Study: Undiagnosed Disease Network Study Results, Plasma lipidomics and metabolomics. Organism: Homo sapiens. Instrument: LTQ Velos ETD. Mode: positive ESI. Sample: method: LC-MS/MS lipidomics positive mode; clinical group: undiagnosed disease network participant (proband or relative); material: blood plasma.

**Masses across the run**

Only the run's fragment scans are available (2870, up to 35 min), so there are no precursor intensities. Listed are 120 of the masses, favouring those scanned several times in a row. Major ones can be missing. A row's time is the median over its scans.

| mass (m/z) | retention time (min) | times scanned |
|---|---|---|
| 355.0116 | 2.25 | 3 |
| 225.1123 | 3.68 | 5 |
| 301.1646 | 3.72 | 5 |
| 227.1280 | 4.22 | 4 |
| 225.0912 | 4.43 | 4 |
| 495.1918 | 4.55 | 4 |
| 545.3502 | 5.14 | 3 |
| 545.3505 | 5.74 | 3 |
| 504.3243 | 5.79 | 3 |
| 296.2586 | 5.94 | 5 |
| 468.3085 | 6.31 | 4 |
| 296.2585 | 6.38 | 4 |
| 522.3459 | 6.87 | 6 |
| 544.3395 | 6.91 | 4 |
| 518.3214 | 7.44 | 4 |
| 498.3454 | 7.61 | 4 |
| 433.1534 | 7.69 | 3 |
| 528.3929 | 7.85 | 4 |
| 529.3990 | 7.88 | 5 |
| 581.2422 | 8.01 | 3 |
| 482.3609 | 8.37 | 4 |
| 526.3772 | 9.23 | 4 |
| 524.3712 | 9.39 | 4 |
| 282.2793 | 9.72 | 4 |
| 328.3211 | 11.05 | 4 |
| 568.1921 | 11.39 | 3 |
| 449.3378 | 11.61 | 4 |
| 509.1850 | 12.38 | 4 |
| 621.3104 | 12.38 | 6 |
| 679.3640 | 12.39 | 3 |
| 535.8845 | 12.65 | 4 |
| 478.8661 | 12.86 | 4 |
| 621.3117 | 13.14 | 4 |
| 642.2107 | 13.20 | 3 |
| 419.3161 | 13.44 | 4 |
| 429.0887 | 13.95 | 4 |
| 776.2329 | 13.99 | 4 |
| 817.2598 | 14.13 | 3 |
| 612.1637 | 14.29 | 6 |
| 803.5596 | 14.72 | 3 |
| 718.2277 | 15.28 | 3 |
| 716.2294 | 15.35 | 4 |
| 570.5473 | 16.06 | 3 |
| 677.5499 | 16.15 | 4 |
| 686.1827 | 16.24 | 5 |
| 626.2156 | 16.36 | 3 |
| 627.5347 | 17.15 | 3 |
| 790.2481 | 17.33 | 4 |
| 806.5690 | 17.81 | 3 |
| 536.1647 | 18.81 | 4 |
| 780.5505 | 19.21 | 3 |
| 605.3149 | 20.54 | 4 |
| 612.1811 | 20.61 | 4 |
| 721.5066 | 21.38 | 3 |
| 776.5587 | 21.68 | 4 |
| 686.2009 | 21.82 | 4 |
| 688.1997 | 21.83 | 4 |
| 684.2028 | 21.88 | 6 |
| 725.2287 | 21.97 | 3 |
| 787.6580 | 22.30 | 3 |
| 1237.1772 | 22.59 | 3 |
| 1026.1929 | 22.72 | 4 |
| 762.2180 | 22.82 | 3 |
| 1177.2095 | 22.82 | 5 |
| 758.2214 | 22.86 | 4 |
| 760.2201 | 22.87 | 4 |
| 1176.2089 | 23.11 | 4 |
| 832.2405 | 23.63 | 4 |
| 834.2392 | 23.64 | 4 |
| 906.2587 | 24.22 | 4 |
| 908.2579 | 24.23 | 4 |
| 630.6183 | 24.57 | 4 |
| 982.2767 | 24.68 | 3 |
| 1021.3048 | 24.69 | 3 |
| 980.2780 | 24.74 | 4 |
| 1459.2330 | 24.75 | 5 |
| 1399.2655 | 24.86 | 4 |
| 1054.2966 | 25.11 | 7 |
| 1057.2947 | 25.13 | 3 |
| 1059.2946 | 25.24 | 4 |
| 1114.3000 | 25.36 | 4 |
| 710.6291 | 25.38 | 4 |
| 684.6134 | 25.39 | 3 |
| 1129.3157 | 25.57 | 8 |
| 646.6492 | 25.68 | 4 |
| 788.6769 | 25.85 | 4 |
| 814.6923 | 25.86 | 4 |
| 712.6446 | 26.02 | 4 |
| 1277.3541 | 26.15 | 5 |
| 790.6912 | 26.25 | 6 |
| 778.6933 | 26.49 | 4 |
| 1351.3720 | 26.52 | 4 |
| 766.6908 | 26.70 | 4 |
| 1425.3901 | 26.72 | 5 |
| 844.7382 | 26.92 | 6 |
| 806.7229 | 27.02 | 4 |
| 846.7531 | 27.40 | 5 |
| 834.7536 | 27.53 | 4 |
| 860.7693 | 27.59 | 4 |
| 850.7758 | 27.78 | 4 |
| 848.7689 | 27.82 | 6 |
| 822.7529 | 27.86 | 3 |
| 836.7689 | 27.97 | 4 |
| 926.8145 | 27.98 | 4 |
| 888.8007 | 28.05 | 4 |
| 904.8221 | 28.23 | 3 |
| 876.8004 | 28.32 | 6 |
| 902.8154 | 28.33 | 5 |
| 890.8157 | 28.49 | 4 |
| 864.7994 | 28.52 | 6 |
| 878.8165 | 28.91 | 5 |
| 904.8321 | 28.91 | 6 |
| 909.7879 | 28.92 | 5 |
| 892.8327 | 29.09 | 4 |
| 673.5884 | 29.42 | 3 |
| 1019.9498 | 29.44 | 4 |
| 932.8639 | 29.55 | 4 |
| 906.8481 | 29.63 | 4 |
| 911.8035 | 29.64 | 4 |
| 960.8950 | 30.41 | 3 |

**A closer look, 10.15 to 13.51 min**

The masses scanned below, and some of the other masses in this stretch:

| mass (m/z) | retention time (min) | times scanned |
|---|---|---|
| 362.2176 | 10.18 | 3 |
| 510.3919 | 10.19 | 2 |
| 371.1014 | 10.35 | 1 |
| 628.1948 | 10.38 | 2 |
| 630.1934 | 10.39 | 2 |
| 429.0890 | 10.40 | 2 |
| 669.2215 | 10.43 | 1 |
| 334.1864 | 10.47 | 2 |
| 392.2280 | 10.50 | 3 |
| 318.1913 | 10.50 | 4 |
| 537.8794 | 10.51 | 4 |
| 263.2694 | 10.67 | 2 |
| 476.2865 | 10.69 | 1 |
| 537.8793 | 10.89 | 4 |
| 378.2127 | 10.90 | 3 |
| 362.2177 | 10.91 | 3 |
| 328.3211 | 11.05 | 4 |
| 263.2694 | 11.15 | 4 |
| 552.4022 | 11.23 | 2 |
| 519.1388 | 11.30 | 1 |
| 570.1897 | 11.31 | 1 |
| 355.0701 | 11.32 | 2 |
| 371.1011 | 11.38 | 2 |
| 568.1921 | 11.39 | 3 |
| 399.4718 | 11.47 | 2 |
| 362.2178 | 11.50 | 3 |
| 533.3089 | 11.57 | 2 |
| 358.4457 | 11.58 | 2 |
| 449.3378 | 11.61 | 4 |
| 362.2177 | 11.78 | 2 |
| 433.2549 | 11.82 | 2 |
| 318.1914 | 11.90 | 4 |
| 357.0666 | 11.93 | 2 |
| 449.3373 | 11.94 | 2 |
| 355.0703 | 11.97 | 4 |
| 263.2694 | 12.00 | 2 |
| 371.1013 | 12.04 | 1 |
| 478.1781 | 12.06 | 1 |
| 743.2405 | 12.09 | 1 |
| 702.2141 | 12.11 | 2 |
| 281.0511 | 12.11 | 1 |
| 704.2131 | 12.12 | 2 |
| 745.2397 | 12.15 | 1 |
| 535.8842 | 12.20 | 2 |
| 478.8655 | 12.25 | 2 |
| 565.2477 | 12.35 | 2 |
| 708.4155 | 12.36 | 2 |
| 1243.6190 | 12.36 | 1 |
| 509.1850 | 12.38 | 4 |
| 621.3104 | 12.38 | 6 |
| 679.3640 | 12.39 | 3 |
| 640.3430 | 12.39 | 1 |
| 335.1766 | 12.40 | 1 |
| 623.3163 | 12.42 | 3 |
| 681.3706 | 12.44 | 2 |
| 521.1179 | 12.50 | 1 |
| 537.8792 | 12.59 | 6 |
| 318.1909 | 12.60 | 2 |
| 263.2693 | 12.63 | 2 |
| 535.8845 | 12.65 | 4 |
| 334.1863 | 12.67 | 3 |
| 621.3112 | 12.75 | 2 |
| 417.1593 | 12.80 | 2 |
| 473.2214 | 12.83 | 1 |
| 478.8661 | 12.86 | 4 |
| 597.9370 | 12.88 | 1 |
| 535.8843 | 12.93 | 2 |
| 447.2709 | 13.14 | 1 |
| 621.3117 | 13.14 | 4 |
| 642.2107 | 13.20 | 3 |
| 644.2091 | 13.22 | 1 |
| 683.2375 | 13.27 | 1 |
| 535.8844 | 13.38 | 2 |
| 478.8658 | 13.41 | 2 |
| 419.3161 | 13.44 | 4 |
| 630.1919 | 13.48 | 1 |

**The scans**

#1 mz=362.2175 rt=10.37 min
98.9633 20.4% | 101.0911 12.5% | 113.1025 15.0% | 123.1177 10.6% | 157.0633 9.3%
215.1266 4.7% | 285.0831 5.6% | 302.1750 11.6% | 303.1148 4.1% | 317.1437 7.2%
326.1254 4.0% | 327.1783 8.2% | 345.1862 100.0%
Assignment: Ion formula C17H32NO7+; adduct and structure open. This scan alone may not settle the call.

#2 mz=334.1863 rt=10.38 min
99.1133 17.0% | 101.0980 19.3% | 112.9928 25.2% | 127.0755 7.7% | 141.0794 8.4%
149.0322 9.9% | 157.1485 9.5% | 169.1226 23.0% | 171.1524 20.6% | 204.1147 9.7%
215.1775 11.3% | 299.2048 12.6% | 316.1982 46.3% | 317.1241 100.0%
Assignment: Tentative composition C15H28NO7+. This scan alone may not settle the call.

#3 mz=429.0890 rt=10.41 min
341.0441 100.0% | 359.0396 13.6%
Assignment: Likely siloxane background ion. This scan alone may not settle the call. Estimated probability 0.93.

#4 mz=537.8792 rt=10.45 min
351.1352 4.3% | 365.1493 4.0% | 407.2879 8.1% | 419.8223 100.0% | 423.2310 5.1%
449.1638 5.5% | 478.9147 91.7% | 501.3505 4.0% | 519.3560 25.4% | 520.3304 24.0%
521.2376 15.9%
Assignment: Likely inorganic or metal-containing ion. This scan alone may not settle the call. Estimated probability 0.78.

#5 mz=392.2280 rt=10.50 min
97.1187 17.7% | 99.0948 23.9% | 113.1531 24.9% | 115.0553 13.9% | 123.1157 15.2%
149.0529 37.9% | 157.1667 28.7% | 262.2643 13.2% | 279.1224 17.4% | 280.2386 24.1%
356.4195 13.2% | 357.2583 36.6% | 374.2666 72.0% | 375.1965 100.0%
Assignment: Tentative composition C18H34NO8+. This scan alone may not settle the call.

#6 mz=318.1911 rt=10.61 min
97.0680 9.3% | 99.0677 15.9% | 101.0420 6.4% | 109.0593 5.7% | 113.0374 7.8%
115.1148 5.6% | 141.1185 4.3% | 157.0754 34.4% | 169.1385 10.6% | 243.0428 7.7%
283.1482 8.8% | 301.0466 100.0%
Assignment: Ion formula C15H28NO6+; adduct and structure open. This scan alone may not settle the call. Some main peaks are unassigned, so the spectrum may be mixed.

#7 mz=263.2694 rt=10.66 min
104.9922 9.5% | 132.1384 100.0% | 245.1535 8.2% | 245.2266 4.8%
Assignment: Tentative composition C14H35N2O2+. Estimated probability 0.74.
Annotated peaks: m/z 132.1384 C7H18NO+

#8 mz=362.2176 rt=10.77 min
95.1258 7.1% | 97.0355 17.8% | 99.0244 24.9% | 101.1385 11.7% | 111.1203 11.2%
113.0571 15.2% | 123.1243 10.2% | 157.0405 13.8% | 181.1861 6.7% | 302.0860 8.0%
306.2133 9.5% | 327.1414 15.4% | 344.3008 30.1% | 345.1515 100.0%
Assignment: Ion formula C17H32NO7+; adduct and structure open. This scan alone may not settle the call.

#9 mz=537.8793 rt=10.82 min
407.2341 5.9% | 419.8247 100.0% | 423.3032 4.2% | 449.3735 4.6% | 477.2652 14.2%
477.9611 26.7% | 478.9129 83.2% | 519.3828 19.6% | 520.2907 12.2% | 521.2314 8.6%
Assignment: Likely inorganic or metal-containing ion. This scan alone may not settle the call. Estimated probability 0.78.

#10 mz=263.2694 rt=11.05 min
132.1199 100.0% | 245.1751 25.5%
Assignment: Tentative composition C14H35N2O2+. This scan alone may not settle the call. Some main peaks are unassigned, so the spectrum may be mixed.

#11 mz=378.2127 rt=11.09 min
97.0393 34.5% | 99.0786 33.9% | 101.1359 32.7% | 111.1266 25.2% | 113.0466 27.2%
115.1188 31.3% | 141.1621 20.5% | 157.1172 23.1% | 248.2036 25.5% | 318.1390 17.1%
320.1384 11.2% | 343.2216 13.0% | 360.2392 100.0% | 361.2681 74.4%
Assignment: Fragments with one fitting formula: 97.0393 C4H5N2O+. No confident formula. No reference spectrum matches.

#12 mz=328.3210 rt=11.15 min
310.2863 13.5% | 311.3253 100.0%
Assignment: Tentative composition C20H42NO2+. Some main peaks are unassigned, so the spectrum may be mixed.

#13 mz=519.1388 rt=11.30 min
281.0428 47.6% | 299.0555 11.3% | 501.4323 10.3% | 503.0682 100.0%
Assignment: Likely siloxane background ion. This scan alone may not settle the call. Estimated probability 0.93.

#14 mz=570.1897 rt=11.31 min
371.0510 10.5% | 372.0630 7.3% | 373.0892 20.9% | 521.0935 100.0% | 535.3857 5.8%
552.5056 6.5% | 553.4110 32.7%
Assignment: Tentative composition C28H32N3O8S+. Some main peaks are unassigned, so the spectrum may be mixed.

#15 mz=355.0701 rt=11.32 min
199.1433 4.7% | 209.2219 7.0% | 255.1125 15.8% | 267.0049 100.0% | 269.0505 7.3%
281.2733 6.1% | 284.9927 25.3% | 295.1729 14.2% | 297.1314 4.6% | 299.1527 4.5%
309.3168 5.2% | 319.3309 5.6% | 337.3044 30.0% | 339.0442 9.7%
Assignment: Likely siloxane background ion. This scan alone may not settle the call. Estimated probability 0.93.

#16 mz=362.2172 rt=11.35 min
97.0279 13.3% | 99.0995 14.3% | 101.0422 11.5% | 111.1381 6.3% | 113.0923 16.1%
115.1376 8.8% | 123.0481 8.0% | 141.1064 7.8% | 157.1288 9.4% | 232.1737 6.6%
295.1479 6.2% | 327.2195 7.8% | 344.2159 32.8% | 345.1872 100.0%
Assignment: Ion formula C17H32NO7+; adduct and structure open. This scan alone may not settle the call.

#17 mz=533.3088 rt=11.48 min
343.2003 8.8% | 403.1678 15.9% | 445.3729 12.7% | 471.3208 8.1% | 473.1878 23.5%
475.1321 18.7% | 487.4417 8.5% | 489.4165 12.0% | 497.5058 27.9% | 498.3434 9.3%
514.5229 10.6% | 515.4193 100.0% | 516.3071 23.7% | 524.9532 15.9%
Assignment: Tentative composition C30H45O8+. This scan alone may not settle the call.

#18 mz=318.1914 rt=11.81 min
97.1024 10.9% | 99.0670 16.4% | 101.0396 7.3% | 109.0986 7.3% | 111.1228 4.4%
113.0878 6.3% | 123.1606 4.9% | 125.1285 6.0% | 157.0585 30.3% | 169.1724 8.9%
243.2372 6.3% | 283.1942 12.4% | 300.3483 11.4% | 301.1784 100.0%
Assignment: Ion formula C15H28NO6+; adduct and structure open. This scan alone may not settle the call. Some main peaks are unassigned, so the spectrum may be mixed.

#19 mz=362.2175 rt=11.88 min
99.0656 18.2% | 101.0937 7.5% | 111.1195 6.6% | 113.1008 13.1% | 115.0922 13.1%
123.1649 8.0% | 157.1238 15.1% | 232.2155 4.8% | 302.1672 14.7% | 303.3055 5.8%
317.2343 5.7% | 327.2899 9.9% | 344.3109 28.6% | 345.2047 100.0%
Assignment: Ion formula C17H32NO7+; adduct and structure open. This scan alone may not settle the call.

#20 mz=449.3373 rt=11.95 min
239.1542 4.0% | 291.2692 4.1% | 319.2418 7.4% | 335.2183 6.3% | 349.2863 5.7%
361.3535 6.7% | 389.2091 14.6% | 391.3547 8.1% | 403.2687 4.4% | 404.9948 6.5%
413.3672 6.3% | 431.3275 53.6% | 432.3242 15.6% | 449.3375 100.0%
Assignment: Tentative composition C26H45N2O4+. Estimated probability 0.80.
Annotated peaks: m/z 449.3375 C26H45N2O4+ (precursor) | m/z 431.3275 C26H43N2O3+ (loss of H2O) | m/z 349.2863 C21H37N2O2+ | m/z 319.2418 C24H31+ | m/z 291.2692 C20H35O+ | m/z 239.1542 C16H19N2+

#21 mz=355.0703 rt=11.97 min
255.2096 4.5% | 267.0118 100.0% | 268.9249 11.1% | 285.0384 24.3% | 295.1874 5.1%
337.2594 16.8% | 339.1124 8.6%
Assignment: Likely siloxane background ion. This scan alone may not settle the call. Estimated probability 0.93.

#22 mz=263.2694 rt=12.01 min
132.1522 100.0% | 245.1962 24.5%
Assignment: Tentative composition C14H35N2O2+. This scan alone may not settle the call. Some main peaks are unassigned, so the spectrum may be mixed.

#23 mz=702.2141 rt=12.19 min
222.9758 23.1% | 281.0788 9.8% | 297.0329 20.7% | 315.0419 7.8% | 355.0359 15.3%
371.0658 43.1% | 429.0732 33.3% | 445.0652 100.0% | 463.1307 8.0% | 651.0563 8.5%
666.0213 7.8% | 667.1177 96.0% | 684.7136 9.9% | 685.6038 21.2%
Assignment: Likely siloxane background ion. This scan alone may not settle the call. Estimated probability 0.93.

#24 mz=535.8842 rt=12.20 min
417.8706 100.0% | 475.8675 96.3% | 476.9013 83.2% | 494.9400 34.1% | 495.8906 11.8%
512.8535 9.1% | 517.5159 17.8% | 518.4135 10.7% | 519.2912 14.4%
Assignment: Likely inorganic or metal-containing ion. Estimated probability 0.65.

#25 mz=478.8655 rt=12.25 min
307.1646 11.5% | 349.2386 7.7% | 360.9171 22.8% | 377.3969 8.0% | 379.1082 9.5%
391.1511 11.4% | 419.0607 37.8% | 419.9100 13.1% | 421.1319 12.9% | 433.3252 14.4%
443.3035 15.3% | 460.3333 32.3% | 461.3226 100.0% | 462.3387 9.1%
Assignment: Likely inorganic or metal-containing ion. This scan alone may not settle the call. Estimated probability 0.78.

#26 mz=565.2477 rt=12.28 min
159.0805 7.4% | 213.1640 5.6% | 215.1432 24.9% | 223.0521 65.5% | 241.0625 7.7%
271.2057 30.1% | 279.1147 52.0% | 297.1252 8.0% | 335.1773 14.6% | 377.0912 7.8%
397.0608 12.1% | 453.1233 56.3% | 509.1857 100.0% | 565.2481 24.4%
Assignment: Tentative composition C29H43O7P2+. Estimated probability 0.58.
Annotated peaks: m/z 565.2481 C29H43O7P2+ (precursor) | m/z 509.1857 C25H35O7P2+ (loss of C4H8) | m/z 453.1233 C21H27O7P2+ | m/z 397.0608 C17H19O7P2+ | m/z 377.0912 C15H23O7P2+ | m/z 335.1773 C19H28O3P+ | m/z 297.1252 C15H22O4P+ | m/z 279.1147 C15H20O3P+ | m/z 271.2057 C19H27O+ | m/z 241.0625 C11H14O4P+ | m/z 223.0521 C11H12O3P+ | m/z 215.1432 C15H19O+ | m/z 213.1640 C16H21+ | m/z 159.0805 C11H11O+

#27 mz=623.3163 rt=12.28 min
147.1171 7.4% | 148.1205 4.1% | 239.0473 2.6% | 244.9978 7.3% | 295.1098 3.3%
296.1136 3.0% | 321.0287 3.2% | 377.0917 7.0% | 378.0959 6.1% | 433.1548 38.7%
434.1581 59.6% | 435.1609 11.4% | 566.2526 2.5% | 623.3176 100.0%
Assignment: Tentative composition C33H51O7P2+. The selected precursor is its M+2 isotope peak.

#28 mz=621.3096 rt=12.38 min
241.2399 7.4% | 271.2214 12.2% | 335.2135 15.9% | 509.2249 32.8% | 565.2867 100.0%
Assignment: Ion C33H51O7P2+, likely [M+H]+ of C33H50O7P2; structure open. Estimated probability 0.89. Class: Benzene and substituted derivatives. This scan alone may not settle the call.
Annotated peaks: m/z 565.2867 C30H47O6P2+ (loss of C3H4O)
Ranked candidates for C33H50O7P2 [M+H]+: CC(C)(C)c1ccc(OP2OCC3(CO2)COP(=O)(Oc2ccc(C(C)(C)C)cc2C(C)(C)C)OC3)c(C(C)(C)C)c1 (29%) | CC(C)(C)c1ccc(OP2(=O)OCC3(CO2)COP(=O)(c2ccc(C(C)(C)C)cc2C(C)(C)C)OC3)c(C(C)(C)C)c1 (in silico) (3%) | none of these (68%)

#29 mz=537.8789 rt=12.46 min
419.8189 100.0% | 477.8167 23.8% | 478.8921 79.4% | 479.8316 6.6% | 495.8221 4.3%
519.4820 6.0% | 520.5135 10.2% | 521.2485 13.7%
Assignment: Likely inorganic or metal-containing ion. Estimated probability 0.80.

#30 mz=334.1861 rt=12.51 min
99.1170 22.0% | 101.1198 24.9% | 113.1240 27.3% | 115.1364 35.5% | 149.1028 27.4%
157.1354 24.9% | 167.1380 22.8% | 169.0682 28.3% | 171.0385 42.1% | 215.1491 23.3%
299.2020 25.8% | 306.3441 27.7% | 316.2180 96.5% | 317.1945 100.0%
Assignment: Ion formula C15H28NO7+; adduct and structure open. This scan alone may not settle the call.

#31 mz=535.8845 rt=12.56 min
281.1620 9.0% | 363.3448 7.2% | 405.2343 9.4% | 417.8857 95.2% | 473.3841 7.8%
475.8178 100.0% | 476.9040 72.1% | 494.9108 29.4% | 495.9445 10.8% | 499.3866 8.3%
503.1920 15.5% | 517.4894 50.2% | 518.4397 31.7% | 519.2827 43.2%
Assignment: Likely inorganic or metal-containing ion. This scan alone may not settle the call. Estimated probability 0.78.

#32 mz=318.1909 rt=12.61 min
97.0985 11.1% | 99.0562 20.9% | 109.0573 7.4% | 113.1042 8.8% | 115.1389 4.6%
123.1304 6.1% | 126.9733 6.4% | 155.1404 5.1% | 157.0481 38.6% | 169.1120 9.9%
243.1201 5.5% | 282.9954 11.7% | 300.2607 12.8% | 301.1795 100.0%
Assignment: Ion formula C15H28NO6+; adduct and structure open. This scan alone may not settle the call. Some main peaks are unassigned, so the spectrum may be mixed.

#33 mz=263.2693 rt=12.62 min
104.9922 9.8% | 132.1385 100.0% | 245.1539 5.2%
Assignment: Tentative composition C14H35N2O2+. Estimated probability 0.74.
Annotated peaks: m/z 132.1385 C7H18NO+

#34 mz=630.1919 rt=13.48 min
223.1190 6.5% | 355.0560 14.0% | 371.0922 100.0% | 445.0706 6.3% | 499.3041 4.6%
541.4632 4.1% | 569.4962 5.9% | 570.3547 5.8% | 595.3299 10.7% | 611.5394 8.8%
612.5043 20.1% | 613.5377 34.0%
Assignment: Likely siloxane background ion. This scan alone may not settle the call. Estimated probability 0.90.

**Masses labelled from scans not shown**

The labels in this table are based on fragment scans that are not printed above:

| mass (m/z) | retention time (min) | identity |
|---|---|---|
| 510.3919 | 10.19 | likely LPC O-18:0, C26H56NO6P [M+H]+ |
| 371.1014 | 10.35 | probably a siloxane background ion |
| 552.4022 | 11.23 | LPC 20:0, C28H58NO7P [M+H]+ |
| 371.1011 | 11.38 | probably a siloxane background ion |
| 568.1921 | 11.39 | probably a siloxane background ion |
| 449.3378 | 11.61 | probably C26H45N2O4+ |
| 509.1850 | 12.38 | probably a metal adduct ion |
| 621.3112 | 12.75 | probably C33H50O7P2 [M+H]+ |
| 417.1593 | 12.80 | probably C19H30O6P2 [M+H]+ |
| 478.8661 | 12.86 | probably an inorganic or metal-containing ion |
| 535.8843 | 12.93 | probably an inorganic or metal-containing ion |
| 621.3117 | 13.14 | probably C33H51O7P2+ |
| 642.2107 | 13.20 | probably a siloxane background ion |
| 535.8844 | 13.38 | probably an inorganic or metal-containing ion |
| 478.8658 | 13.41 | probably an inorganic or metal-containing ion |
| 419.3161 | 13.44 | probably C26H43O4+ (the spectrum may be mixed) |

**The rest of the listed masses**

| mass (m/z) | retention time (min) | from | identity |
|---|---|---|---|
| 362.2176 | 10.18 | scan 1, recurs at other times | probably C17H32NO7+ (perhaps background, or a peak's tail) |
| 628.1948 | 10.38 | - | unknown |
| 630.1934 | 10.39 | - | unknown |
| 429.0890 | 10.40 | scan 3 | probably a siloxane background ion |
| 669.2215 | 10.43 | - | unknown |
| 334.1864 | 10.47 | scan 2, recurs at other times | tentatively C15H28NO7+ (perhaps background, or a peak's tail) |
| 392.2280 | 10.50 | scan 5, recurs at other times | tentatively C18H34NO8+ (perhaps background, or a peak's tail) |
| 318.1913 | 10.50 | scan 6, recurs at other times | probably C15H28NO6+ (the spectrum may be mixed) (perhaps background, or a peak's tail) |
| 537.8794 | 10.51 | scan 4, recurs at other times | probably an inorganic or metal-containing ion (perhaps background, or a peak's tail) |
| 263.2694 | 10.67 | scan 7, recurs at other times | tentatively C14H35N2O2+ (perhaps background, or a peak's tail) |
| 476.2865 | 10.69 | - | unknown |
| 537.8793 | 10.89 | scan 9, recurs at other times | probably an inorganic or metal-containing ion (perhaps background, or a peak's tail) |
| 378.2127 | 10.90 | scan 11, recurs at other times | unknown (perhaps background, or a peak's tail) |
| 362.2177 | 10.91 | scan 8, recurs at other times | probably C17H32NO7+ (perhaps background, or a peak's tail) |
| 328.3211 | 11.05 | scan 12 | tentatively C20H42NO2+ (the spectrum may be mixed) |
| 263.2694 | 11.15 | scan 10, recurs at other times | tentatively C14H35N2O2+ (the spectrum may be mixed) (perhaps background, or a peak's tail) |
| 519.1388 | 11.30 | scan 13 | probably a siloxane background ion |
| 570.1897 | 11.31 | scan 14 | tentatively C28H32N3O8S+ (the spectrum may be mixed) |
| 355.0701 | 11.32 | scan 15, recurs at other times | probably a siloxane background ion (perhaps background, or a peak's tail) |
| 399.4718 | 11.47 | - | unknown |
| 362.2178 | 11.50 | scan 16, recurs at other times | probably C17H32NO7+ (perhaps background, or a peak's tail) |
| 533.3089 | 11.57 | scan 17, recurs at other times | tentatively C30H45O8+ (perhaps background, or a peak's tail) |
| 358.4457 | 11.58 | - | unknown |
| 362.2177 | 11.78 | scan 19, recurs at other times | probably C17H32NO7+ (perhaps background, or a peak's tail) |
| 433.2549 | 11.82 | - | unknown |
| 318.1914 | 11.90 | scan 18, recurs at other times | probably C15H28NO6+ (the spectrum may be mixed) (perhaps background, or a peak's tail) |
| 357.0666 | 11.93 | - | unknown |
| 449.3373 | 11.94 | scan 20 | tentatively C26H45N2O4+ |
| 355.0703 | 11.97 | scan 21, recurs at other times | probably a siloxane background ion (perhaps background, or a peak's tail) |
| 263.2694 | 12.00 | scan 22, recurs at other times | tentatively C14H35N2O2+ (the spectrum may be mixed) (perhaps background, or a peak's tail) |
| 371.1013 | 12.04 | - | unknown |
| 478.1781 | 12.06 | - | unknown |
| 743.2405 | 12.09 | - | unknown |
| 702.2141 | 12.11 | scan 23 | probably a siloxane background ion |
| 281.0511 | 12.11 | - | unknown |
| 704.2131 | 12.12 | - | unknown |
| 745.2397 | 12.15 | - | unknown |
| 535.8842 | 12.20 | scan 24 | probably an inorganic or metal-containing ion |
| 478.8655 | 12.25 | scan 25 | probably an inorganic or metal-containing ion |
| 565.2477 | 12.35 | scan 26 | tentatively C29H43O7P2+ |
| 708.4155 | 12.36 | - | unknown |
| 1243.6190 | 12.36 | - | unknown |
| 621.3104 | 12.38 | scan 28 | probably C33H50O7P2 [M+H]+ |
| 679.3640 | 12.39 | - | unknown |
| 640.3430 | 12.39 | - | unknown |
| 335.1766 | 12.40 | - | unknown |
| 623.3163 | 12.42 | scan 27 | perhaps an isotope peak of C33H51O7P2+ |
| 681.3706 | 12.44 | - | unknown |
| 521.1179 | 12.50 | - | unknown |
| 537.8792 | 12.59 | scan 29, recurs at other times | probably an inorganic or metal-containing ion (perhaps background, or a peak's tail) |
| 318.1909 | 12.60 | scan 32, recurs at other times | probably C15H28NO6+ (the spectrum may be mixed) (perhaps background, or a peak's tail) |
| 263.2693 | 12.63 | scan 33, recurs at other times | tentatively C14H35N2O2+ (perhaps background, or a peak's tail) |
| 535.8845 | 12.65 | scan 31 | probably an inorganic or metal-containing ion |
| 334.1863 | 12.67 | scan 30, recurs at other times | probably C15H28NO7+ (perhaps background, or a peak's tail) |
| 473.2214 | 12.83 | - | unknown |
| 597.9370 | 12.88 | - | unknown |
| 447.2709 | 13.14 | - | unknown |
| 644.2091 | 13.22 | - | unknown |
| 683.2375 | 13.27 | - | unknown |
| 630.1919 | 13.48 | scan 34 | probably a siloxane background ion |